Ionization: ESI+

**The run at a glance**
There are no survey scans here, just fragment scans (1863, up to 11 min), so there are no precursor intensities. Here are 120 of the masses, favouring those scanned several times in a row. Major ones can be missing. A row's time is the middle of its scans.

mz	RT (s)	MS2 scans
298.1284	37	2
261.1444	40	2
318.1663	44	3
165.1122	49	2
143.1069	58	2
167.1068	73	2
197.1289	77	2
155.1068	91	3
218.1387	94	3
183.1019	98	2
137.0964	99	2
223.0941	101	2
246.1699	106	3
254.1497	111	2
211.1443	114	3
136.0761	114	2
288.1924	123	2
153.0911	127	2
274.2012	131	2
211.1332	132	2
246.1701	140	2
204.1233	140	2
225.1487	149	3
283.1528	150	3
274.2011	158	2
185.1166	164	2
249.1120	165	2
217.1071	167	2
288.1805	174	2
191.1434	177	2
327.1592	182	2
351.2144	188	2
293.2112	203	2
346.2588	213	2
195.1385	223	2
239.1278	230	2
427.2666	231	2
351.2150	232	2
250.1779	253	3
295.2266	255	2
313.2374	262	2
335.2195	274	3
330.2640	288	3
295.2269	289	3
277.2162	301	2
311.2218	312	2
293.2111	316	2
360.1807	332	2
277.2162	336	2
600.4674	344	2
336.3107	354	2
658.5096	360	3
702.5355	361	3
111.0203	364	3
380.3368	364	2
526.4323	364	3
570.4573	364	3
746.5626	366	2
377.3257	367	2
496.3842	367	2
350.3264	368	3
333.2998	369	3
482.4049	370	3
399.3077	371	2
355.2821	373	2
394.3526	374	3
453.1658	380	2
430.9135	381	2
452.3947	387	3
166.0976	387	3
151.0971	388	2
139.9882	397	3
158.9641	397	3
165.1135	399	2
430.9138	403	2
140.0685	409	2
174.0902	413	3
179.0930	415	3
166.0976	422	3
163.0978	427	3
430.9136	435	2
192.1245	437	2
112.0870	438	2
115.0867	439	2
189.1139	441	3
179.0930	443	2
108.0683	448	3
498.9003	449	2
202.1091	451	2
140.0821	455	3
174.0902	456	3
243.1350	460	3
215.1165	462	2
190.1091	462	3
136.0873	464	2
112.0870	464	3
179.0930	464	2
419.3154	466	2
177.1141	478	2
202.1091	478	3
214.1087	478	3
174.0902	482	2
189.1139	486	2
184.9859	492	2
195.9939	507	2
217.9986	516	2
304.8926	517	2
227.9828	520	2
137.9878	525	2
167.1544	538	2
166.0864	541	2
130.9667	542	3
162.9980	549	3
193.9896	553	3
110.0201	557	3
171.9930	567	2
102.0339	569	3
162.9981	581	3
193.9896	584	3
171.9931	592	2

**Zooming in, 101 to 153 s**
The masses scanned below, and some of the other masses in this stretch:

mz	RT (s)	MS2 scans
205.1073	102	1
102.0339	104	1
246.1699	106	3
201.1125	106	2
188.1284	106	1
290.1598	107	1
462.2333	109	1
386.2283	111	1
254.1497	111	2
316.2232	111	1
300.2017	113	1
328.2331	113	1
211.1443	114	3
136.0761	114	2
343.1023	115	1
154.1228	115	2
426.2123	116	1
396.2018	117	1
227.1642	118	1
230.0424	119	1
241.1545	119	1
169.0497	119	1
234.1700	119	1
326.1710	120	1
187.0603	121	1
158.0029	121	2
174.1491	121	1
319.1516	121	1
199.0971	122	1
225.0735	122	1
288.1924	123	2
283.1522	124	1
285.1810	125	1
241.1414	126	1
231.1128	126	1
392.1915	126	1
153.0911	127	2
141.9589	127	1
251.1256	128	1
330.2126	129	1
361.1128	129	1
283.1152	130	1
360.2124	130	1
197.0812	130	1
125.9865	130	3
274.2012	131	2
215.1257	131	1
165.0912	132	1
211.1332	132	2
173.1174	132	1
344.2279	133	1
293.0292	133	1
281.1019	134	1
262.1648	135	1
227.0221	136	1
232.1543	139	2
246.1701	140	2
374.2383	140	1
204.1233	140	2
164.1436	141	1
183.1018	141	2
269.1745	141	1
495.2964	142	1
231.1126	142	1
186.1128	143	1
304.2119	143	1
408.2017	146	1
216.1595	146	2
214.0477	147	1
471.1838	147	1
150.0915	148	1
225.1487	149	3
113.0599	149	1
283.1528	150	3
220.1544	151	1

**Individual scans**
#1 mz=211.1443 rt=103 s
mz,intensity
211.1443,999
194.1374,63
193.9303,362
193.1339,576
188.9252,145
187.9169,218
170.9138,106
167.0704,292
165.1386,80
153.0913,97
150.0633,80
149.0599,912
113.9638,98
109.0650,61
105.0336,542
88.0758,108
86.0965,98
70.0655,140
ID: Ion formula C11H19N2O2+; adduct and structure open.

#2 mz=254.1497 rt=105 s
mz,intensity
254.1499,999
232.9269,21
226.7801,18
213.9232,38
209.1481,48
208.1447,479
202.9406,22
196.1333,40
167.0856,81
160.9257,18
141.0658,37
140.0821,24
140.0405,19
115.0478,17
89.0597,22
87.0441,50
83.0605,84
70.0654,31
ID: Tentative composition C12H20N3O3+. Another ion of the same compound would help confirm this. Estimated probability 0.66.
Peak assignments: 254.1499 = C12H20N3O3+ (precursor); 208.1447 = C11H18N3O+ (CH2O2 lost); 196.1333 = C11H18NO2+ (CH2N2O lost); 141.0658 = C6H9N2O2+; 140.0821 = C6H10N3O+; 87.0441 = C4H7O2+; 83.0605 = C4H7N2+; 70.0654 = C4H8N+

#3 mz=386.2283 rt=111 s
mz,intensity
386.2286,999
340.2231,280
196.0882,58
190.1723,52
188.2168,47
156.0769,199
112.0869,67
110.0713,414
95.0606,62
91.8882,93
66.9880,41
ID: Tentative composition C18H32N3O6+. Estimated probability 0.62. Class: Carboxylic acids and derivatives.
Peak assignments: 386.2286 = C18H32N3O6+ (precursor); 340.2231 = C17H30N3O4+ (CH2O2 lost); 196.0882 = C14H12O+•; 190.1723 = C14H22+•; 156.0769 = C6H10N3O2+; 112.0869 = C5H10N3+; 110.0713 = C5H8N3+; 95.0606 = C5H7N2+

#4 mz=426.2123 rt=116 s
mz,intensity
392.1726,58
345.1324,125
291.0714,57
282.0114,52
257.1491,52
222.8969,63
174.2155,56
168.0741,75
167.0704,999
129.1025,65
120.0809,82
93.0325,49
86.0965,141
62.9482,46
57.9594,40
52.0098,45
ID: Likely formula C21H28O8 ([M+NH4]+, ion C21H32NO8+). A better scan would help confirm this. Estimated probability 0.90.
Peak assignments: 345.1324 = C19H21O6+; 167.0704 = C9H11O3+
Candidates for C21H28O8 [M+NH4]+, with the chance of each: CCOC(c1cc(OC)c(O)c(OC)c1)C(CO)c1cc(OC)c(O)c(OC)c1 (0.14); something else (0.86)

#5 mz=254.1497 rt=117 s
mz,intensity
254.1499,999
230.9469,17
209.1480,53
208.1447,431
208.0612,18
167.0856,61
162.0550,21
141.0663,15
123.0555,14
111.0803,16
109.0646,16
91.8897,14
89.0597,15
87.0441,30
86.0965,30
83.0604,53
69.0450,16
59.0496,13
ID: Tentative composition C12H20N3O3+. Another ion of the same compound would help confirm this. Estimated probability 0.60.
Peak assignments: 254.1499 = C12H20N3O3+ (precursor); 208.1447 = C11H18N3O+ (CH2O2 lost); 162.0550 = C9H8NO2+; 87.0441 = C4H7O2+; 86.0965 = C5H12N+; 83.0604 = C4H7N2+

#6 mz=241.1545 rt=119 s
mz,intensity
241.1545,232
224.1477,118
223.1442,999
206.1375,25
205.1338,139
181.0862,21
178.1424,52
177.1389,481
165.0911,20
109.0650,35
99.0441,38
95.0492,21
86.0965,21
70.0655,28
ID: Ion formula C12H21N2O3+; adduct and structure open. Estimated probability 0.99.
Peak assignments: 241.1545 = C12H21N2O3+ (precursor); 223.1442 = C12H19N2O2+ (H2O lost); 205.1338 = C12H17N2O+ (2 H2O lost); 177.1389 = C11H17N2+ (CH2O2 + H2O lost)

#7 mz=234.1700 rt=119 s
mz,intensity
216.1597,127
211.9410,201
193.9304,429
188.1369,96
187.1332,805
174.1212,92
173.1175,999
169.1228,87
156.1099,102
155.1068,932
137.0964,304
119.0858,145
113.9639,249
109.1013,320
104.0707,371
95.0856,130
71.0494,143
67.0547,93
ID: Ion formula C11H24NO4+; adduct and structure open. Estimated probability 0.97.
Peak assignments: 216.1597 = C11H22NO3+ (H2O lost); 187.1332 = C10H19O3+ (CH5NO lost); 173.1175 = C9H17O3+ (C2H7NO lost); 169.1228 = C10H17O2+; 155.1068 = C9H15O2+; 137.0964 = C9H13O+; 119.0858 = C9H11+; 109.1013 = C8H13+; 95.0856 = C7H11+; 71.0494 = C4H7O+; 67.0547 = C5H7+

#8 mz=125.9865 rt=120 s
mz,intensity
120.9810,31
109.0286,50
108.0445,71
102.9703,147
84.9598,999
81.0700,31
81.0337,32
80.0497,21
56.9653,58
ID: Probably not a sample metabolite as such: calcium adduct ion, CaC3H4NO2+. Estimated probability 0.65.

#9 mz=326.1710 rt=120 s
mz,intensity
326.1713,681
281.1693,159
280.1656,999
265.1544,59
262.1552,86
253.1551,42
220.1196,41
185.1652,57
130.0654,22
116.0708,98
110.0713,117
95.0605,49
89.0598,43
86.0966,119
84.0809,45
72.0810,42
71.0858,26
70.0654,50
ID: Likely formula C15H23N3O5 ([M+H]+, ion C15H24N3O5+). Estimated probability 0.79. Class: Carboxylic acids and derivatives.
Peak assignments: 326.1713 = C15H24N3O5+ (precursor); 280.1656 = C14H22N3O3+ (CH2O2 lost); 265.1544 = C14H21N2O3+ (CH3NO2 lost); 262.1552 = C14H20N3O2+ (CH2O2 + H2O lost); 253.1551 = C13H21N2O3+ (C2H3NO2 lost); 185.1652 = C10H21N2O+; 116.0708 = C5H10NO2+; 110.0713 = C5H8N3+; 95.0605 = C5H7N2+; 89.0598 = C4H9O2+; 86.0966 = C5H12N+; 84.0809 = C5H10N+; 72.0810 = C4H10N+; 70.0654 = C4H8N+
Candidates for C15H23N3O5 [M+H]+, with the chance of each: O=C(O)CCCCCCCC(=O)NC(Cc1cnc[nH]1)C(=O)O (in silico) (0.20); something else (0.80)

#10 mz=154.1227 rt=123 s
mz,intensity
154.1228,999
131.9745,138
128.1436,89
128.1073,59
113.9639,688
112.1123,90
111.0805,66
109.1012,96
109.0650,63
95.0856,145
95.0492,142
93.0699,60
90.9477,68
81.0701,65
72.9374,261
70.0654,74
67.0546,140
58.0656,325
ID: Tentative composition C9H16NO+.

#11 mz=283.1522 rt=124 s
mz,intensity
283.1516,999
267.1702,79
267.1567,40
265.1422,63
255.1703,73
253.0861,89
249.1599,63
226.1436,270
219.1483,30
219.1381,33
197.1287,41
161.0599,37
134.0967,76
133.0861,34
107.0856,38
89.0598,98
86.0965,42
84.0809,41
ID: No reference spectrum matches. Formula: undetermined. Neutral losses: H2O to 265.1422. Small ions: 134.0967 C9H12N+, 133.0861 C6H13O3+, 107.0856 C8H11+, 89.0598 C4H9O2+, 86.0965 C5H12N+, 84.0809 C5H10N+. Often a marker: 89.0598 (polyethylene glycol unit), 86.0965 (leucine or isoleucine immonium), 84.0809 (lysine or pipecolate immonium); isomers are possible.

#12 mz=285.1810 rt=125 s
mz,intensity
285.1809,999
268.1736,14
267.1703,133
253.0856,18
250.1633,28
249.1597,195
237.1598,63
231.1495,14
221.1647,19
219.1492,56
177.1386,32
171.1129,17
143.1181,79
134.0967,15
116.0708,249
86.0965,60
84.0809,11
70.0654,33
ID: Tentative composition C14H25N2O4+. Estimated probability 0.82.
Peak assignments: 285.1809 = C14H25N2O4+ (precursor); 267.1703 = C14H23N2O3+ (H2O lost); 249.1597 = C14H21N2O2+ (2 H2O lost); 237.1598 = C13H21N2O2+ (CH4O2 lost); 231.1495 = C14H19N2O+ (3 H2O lost); 221.1647 = C13H21N2O+ (CH2O2 + H2O lost); 219.1492 = C13H19N2O+; 177.1386 = C11H17N2+; 171.1129 = C8H15N2O2+; 143.1181 = C7H15N2O+; 134.0967 = C9H12N+; 116.0708 = C5H10NO2+; 86.0965 = C5H12N+; 84.0809 = C5H10N+; 70.0654 = C4H8N+

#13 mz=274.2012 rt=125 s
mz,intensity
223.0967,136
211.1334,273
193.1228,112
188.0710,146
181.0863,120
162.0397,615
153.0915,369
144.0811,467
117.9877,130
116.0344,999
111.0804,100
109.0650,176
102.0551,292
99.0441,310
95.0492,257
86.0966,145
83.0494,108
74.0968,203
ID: Tentative composition C14H28NO4+. Estimated probability 0.58.
Peak assignments: 211.1334 = C12H19O3+; 193.1228 = C12H17O2+; 144.0811 = C10H10N+; 116.0344 = C4H6NO3+; 111.0804 = C7H11O+; 109.0650 = C7H9O+; 102.0551 = C4H8NO2+; 99.0441 = C5H7O2+; 95.0492 = C6H7O+; 86.0966 = C5H12N+; 83.0494 = C5H7O+; 74.0968 = C4H12N+

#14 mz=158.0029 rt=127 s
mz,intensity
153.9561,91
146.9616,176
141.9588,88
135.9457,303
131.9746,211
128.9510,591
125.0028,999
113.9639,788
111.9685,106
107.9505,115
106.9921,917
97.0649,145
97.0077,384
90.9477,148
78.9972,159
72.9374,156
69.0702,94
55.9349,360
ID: Probably not a sample metabolite as such: iron adduct ion, FeC5H10O2+. Estimated probability 0.97.

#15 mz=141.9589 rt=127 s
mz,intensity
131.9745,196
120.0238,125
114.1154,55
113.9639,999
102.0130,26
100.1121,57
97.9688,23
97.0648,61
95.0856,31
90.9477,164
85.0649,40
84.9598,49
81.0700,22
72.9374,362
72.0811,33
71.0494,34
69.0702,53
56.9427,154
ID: Likely inorganic or metal-containing ion. Estimated probability 0.80.

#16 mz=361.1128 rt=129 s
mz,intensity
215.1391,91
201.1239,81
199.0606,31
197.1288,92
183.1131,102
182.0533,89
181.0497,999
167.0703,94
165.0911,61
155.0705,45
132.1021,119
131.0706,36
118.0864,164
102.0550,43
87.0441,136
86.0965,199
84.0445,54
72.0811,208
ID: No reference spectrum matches. Formula: undetermined. Neutral losses: C6H12O6 to 181.0497. Small ions: 132.1021 C6H14NO2+, 118.0864 C5H12NO2+, 87.0441 C4H7O2+, 86.0965 C5H12N+, 84.0445 C4H6NO+, 72.0811 C4H10N+. Often a marker: 86.0965 (leucine or isoleucine immonium); isomers are possible.

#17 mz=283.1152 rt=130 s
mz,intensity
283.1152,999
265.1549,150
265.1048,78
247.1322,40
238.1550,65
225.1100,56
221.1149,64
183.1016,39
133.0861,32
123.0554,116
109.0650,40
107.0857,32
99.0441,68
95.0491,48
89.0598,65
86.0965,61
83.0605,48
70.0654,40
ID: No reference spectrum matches. Formula: undetermined. Neutral losses: H2O to 265.1048. Small ions: 133.0861 C6H13O3+, 123.0554 C6H7N2O+, 109.0650 C7H9O+, 107.0857 C8H11+, 99.0441 C5H7O2+, 95.0491 C6H7O+, 89.0598 C4H9O2+, 86.0965 C5H12N+, 83.0605 C4H7N2+, 70.0654 C4H8N+. Often a marker: 133.0861 (polyethylene glycol unit), 89.0598 (polyethylene glycol unit), 86.0965 (leucine or isoleucine immonium); isomers are possible.

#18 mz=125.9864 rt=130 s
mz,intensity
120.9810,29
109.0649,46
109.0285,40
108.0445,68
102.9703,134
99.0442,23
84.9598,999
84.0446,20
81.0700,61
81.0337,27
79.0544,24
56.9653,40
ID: Probably not a sample metabolite as such: calcium adduct ion, CaC3H4NO2+. Estimated probability 0.65.

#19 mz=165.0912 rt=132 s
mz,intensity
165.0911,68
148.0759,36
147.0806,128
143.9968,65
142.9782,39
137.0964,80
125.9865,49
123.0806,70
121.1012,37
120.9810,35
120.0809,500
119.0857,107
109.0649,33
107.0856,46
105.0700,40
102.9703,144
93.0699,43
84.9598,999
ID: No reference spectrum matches. Formula: undetermined. Neutral losses: H2O to 147.0806, CH2O2 to 119.0857. Small ions: 137.0964 C9H13O+, 123.0806 C8H11O+, 120.0809 C8H10N+, 119.0857 C9H11+. Often a marker: 120.0809 (phenylalanine immonium); isomers are possible.

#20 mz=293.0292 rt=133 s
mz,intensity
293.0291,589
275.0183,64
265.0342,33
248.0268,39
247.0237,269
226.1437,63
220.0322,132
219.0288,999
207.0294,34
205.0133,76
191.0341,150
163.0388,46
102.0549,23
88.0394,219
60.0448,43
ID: Likely formula C13H8O8 ([M+H]+, ion C13H9O8+). Estimated probability 0.82.
Peak assignments: 293.0291 = C13H9O8+ (precursor); 275.0183 = C13H7O7+ (H2O lost); 247.0237 = C12H7O6+ (CH2O2 lost); 219.0288 = C11H7O5+ (C2H2O3 lost); 191.0341 = C10H7O4+; 163.0388 = C9H7O3+
Candidates for C13H8O8 [M+H]+, with the chance of each: Brevifolincarboxylic acid, O=C1CC(C(=O)O)c2c1oc(=O)c1cc(O)c(O)c(O)c21 (0.14); O=C(O)C1Cc2c(oc(=O)c3cc(O)c(O)c(O)c23)C1=O (0.12); O=C(O)Cc1c2c3c(cc(O)c(O)c3oc1=O)C(=O)OC2 (0.09); something else (0.65)

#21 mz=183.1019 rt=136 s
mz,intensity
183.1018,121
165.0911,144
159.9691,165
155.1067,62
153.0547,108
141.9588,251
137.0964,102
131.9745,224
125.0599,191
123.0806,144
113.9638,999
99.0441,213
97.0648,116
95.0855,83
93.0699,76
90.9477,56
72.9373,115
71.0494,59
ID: Likely formula C10H14O3 ([M+H]+, ion C10H15O3+). Some main peaks are unassigned, so the spectrum may be mixed.

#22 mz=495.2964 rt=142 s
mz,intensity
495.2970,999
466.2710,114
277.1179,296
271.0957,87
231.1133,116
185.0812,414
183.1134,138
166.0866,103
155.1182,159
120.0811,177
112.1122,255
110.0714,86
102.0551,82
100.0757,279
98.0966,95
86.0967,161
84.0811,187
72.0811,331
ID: Likely formula C28H38N4O4 ([M+H]+, ion C28H39N4O4+). Estimated probability 0.73.
Peak assignments: 495.2970 = C28H39N4O4+ (precursor); 466.2710 = C27H36N3O4+ (CH3N lost); 277.1179 = C14H17N2O4+; 231.1133 = C13H15N2O2+; 185.0812 = C9H13O4+; 183.1134 = C9H15N2O2+; 166.0866 = C9H12NO2+; 155.1182 = C8H15N2O+; 120.0811 = C8H10N+; 112.1122 = C7H14N+; 110.0714 = C5H8N3+; 102.0551 = C4H8NO2+; 100.0757 = C5H10NO+; 98.0966 = C6H12N+; 86.0967 = C5H12N+; 84.0811 = C5H10N+; 72.0811 = C4H10N+
Candidates for C28H38N4O4 [M+H]+, with the chance of each: O=C1CC2NCCCNCCCCN(CCCN1)C(=O)CCc1ccc(O)c(c1)Oc1ccc2cc1 (in silico) (0.17); something else (0.83)

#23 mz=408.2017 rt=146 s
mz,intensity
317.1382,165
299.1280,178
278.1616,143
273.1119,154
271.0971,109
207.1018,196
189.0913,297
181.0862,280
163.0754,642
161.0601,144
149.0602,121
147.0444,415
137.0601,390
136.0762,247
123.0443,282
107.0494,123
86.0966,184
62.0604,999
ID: Likely formula C21H29NO7 ([M+H]+, ion C21H30NO7+). Estimated probability 0.85.
Peak assignments: 317.1382 = C18H21O5+ (C3H9NO2 lost); 299.1280 = C18H19O4+; 273.1119 = C16H17O4+; 207.1018 = C12H15O3+; 189.0913 = C12H13O2+; 181.0862 = C10H13O3+; 163.0754 = C10H11O2+; 161.0601 = C10H9O2+; 149.0602 = C9H9O2+; 147.0444 = C9H7O2+; 137.0601 = C8H9O2+; 136.0762 = C8H10NO+; 123.0443 = C7H7O2+; 107.0494 = C7H7O+; 86.0966 = C5H12N+; 62.0604 = C2H8NO+

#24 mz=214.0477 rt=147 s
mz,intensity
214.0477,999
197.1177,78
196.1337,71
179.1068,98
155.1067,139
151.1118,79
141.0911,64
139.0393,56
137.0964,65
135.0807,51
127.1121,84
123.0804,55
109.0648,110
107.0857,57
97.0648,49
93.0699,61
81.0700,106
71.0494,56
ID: Ion formula C10H9NNaO3+; adduct and structure open. Another ion of the same compound would help confirm this.

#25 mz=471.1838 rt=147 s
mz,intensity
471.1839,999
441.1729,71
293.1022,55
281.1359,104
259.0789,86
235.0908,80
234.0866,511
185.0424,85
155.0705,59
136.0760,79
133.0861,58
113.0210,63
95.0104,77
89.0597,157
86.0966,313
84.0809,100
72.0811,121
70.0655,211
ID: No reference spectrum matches. Formula: undetermined. Neutral losses: CH2O to 441.1729. Small ions: 155.0705 C8H11O3+, 136.0760 C8H10NO+, 133.0861 C6H13O3+, 89.0597 C4H9O2+, 86.0966 C5H12N+, 84.0809 C5H10N+, 72.0811 C4H10N+, 70.0655 C4H8N+. Often a marker: 136.0760 (tyrosine immonium), 89.0597 (polyethylene glycol unit), 86.0966 (leucine or isoleucine immonium); isomers are possible.

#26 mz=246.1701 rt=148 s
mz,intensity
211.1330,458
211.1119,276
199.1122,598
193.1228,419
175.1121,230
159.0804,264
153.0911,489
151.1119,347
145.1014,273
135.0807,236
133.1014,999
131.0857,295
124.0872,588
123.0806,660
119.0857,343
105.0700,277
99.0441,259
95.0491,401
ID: Likely formula C12H20O4 ([M+NH4]+, ion C12H24NO4+). A better scan would help confirm this. Estimated probability 0.91.
Peak assignments: 211.1330 = C12H19O3+ (H2O + NH3 lost); 193.1228 = C12H17O2+ (2 H2O + NH3 lost); 175.1121 = C12H15O+; 153.0911 = C9H13O2+; 151.1119 = C10H15O+; 145.1014 = C11H13+; 135.0807 = C9H11O+; 133.1014 = C10H13+; 131.0857 = C10H11+; 123.0806 = C8H11O+; 119.0857 = C9H11+; 105.0700 = C8H9+; 99.0441 = C5H7O2+; 95.0491 = C6H7O+

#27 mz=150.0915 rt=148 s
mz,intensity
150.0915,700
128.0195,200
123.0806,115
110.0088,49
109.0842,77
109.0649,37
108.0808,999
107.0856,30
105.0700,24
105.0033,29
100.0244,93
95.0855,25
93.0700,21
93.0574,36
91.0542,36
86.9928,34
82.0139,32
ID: Likely formula C9H11NO ([M+H]+, ion C9H12NO+). Estimated probability 0.98.
Peak assignments: 150.0915 = C9H12NO+ (precursor); 123.0806 = C8H11O+ (HCN lost); 108.0808 = C7H10N+ (C2H2O lost)
Candidates for C9H11NO [M+H]+, with the chance of each: 4`-Methylacetanilide, CC(=O)Nc1ccc(C)cc1 (0.09); 2`-Methylacetanilide, CC(=O)Nc1ccccc1C (0.03); something else (0.88)

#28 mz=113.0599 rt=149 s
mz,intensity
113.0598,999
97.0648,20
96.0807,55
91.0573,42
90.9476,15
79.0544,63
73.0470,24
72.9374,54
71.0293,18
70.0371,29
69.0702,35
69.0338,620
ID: Ion formula C6H9O2+; adduct and structure open. Estimated probability 1.00.
Peak assignments: 113.0598 = C6H9O2+ (precursor); 69.0702 = C5H9+ (CO2 lost); 69.0338 = C4H5O+ (C2H4O lost)
Candidates for C6H10O3 [M+H-H2O]+, with the chance of each: (Hydroxyethyl)methacrylate, C=C(C)C(=O)OCCO (0.41); something else (0.59)

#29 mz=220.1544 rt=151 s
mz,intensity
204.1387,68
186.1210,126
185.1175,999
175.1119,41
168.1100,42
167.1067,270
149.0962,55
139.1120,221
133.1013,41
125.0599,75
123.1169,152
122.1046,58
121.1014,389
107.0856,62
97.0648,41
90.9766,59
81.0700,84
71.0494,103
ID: Likely formula C10H18O4 ([M+NH4]+, ion C10H22NO4+). Estimated probability 0.94.
Peak assignments: 185.1175 = C10H17O3+ (H2O + NH3 lost); 167.1067 = C10H15O2+ (2 H2O + NH3 lost); 149.0962 = C10H13O+; 139.1120 = C9H15O+; 125.0599 = C7H9O2+; 123.1169 = C9H15+; 121.1014 = C9H13+; 107.0856 = C8H11+; 97.0648 = C6H9O+; 81.0700 = C6H9+; 71.0494 = C4H7O+

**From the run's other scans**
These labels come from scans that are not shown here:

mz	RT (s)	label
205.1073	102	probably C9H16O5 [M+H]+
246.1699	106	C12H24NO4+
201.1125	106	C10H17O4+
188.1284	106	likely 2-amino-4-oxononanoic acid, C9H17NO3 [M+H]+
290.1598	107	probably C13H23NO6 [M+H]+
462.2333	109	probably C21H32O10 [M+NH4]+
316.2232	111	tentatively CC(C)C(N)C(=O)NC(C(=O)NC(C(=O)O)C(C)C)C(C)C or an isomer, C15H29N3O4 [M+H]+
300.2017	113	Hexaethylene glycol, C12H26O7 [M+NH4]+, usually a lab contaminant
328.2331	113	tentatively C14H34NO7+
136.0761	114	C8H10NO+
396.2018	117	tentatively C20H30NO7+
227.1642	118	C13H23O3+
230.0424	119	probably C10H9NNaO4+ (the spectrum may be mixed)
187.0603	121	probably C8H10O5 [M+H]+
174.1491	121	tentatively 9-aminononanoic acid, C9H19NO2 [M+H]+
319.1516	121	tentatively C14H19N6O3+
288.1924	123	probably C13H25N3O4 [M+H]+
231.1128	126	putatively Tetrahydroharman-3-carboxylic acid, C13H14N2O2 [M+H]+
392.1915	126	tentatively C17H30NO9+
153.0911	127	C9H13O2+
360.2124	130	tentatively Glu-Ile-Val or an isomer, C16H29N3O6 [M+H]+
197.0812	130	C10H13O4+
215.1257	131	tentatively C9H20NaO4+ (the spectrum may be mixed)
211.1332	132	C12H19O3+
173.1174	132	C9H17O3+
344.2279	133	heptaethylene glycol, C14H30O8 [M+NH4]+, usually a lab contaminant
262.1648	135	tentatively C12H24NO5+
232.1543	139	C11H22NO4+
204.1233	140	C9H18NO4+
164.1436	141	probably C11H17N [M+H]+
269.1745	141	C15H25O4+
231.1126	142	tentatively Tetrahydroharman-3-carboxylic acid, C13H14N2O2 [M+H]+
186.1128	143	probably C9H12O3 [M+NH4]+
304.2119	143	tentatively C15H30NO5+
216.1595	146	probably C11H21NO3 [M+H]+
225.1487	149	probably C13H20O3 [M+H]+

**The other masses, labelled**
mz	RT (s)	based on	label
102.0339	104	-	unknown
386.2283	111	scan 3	tentatively C18H32N3O6+
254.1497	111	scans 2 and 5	tentatively C12H20N3O3+
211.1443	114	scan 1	probably C11H19N2O2+
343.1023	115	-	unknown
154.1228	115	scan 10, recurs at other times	tentatively C9H16NO+ (perhaps background, or a peak's tail)
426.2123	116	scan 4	probably C21H28O8 [M+NH4]+
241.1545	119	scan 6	C12H21N2O3+
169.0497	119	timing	probably [M+H-H2O]+ of the molecule that gives 187.0603 (C8H10O5)
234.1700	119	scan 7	C11H24NO4+
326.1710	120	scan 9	probably C15H23N3O5 [M+H]+
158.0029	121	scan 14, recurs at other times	probably an iron adduct ion (perhaps background, or a peak's tail)
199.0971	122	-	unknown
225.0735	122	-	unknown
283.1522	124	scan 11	unknown
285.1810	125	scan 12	tentatively C14H25N2O4+
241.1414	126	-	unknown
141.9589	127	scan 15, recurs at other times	probably an inorganic or metal-containing ion (perhaps background, or a peak's tail)
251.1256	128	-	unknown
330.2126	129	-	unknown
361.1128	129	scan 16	unknown
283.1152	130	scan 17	unknown
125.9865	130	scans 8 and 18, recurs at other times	probably a calcium adduct ion (perhaps background, or a peak's tail)
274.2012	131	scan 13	tentatively C14H28NO4+
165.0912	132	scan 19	unknown
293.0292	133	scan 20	probably C13H8O8 [M+H]+
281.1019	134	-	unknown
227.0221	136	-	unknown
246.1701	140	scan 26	probably C12H20O4 [M+NH4]+
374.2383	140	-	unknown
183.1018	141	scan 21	probably C10H14O3 [M+H]+ (the spectrum may be mixed)
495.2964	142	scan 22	probably C28H38N4O4 [M+H]+
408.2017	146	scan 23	probably C21H29NO7 [M+H]+
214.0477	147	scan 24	probably C10H9NNaO3+
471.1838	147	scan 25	unknown
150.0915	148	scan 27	probably C9H11NO [M+H]+
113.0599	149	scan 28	C6H9O2+
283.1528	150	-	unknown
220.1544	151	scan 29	probably C10H18O4 [M+NH4]+

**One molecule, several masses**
- At 121 s, 2 masses probably come from one molecule, C8H10O5: 187.0603 [M+H]+ and 169.0497 [M+H-H2O]+.